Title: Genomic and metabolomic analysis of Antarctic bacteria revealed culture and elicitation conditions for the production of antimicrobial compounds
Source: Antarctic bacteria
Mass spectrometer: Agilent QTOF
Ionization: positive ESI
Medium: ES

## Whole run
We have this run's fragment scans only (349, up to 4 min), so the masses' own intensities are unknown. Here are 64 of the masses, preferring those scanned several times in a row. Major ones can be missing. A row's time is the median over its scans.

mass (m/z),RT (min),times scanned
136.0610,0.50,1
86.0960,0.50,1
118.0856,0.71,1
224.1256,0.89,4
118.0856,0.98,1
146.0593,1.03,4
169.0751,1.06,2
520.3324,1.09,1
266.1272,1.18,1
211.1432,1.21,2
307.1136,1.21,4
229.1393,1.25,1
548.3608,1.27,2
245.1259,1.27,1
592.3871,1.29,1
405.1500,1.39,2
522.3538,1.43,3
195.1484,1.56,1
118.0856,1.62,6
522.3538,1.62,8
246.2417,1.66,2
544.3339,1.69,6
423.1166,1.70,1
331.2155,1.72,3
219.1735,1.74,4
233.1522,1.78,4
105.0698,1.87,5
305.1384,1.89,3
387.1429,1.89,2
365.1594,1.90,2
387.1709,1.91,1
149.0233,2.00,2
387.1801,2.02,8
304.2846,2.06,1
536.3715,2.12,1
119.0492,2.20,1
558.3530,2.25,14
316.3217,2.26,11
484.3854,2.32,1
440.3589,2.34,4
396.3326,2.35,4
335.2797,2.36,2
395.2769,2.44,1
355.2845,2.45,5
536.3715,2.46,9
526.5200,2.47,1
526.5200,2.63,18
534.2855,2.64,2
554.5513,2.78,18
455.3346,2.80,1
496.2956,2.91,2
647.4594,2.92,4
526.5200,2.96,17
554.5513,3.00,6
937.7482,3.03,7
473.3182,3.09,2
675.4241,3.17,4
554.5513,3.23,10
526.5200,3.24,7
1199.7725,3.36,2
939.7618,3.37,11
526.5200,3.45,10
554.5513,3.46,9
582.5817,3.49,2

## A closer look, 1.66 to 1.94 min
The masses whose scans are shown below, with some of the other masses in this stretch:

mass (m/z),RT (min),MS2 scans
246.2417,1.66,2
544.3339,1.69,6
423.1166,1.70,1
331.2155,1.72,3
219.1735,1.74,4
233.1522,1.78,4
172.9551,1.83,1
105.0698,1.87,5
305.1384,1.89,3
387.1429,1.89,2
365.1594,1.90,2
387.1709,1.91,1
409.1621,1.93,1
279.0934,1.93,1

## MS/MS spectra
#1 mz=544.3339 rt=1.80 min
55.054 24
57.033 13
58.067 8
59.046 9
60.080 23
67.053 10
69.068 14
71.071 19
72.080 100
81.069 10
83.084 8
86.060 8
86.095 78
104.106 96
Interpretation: Tentatively the lipid LPC 18:1 (C26H52NO7P, [M+Na]+). A better scan would help confirm this.
Peaks:
  104.106: C5H14NO+
  86.095: C5H12N+
  86.060: C4H8NO+
  83.084: C6H11+
  81.069: C6H9+
  72.080: C4H10N+
  60.080: C3H10N+
  57.033: C3H5O+
  55.054: C4H7+

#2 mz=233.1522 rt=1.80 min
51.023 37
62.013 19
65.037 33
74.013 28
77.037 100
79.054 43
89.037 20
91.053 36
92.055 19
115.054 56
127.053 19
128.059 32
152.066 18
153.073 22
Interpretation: Tentative composition C15H21O2+.
Peaks:
  127.053: C10H7+
  115.054: C9H7+
  91.053: C7H7+
  89.037: C7H5+
  79.054: C6H7+
  77.037: C6H5+
  65.037: C5H5+
  51.023: C4H3+

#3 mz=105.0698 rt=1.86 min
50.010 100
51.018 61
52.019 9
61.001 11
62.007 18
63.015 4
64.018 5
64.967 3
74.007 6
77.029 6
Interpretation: The ion is C8H9+. Some main peaks are unassigned, so the spectrum may be mixed.

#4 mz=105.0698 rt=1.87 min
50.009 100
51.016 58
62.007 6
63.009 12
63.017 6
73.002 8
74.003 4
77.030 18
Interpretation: The ion is C8H9+. Some main peaks are unassigned, so the spectrum may be mixed.

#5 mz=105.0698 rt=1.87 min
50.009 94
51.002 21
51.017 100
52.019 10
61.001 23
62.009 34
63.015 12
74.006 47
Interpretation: The ion is C8H9+. Some main peaks are unassigned, so the spectrum may be mixed.

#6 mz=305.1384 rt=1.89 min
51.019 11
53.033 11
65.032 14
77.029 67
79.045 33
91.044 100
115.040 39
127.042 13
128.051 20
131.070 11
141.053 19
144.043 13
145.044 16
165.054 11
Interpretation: Tentative composition C17H21O5+. A better scan would help confirm this. Some main peaks are unassigned, so the spectrum may be mixed.

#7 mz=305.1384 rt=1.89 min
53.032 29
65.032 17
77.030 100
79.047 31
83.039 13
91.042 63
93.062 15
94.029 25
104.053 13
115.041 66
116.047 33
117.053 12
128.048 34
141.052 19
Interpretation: Tentative composition C17H21O5+. A better scan would help confirm this. Some main peaks are unassigned, so the spectrum may be mixed.

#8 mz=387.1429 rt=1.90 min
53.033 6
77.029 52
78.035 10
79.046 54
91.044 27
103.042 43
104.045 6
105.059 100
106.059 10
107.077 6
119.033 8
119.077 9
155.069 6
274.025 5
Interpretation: Tentative composition C19H24NaO7+. This ion alone may not settle the call. Some main peaks are unassigned, so the spectrum may be mixed.

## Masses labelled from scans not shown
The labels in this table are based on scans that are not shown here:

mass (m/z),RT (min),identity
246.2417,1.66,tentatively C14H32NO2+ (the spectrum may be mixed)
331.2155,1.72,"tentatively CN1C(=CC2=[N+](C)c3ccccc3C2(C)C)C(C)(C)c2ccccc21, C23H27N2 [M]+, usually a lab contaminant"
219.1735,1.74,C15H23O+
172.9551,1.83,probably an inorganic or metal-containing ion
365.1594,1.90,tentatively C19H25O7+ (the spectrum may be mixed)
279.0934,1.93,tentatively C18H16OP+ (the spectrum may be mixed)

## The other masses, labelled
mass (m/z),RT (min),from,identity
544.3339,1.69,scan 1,"tentatively LPC 18:1, C26H52NO7P [M+Na]+"
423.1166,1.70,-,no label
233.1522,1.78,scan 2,tentatively C15H21O2+
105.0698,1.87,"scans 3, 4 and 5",probably C8H9+ (the spectrum may be mixed)
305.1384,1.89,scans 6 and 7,tentatively C17H21O5+ (the spectrum may be mixed)
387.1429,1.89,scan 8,tentatively C19H24NaO7+ (the spectrum may be mixed)
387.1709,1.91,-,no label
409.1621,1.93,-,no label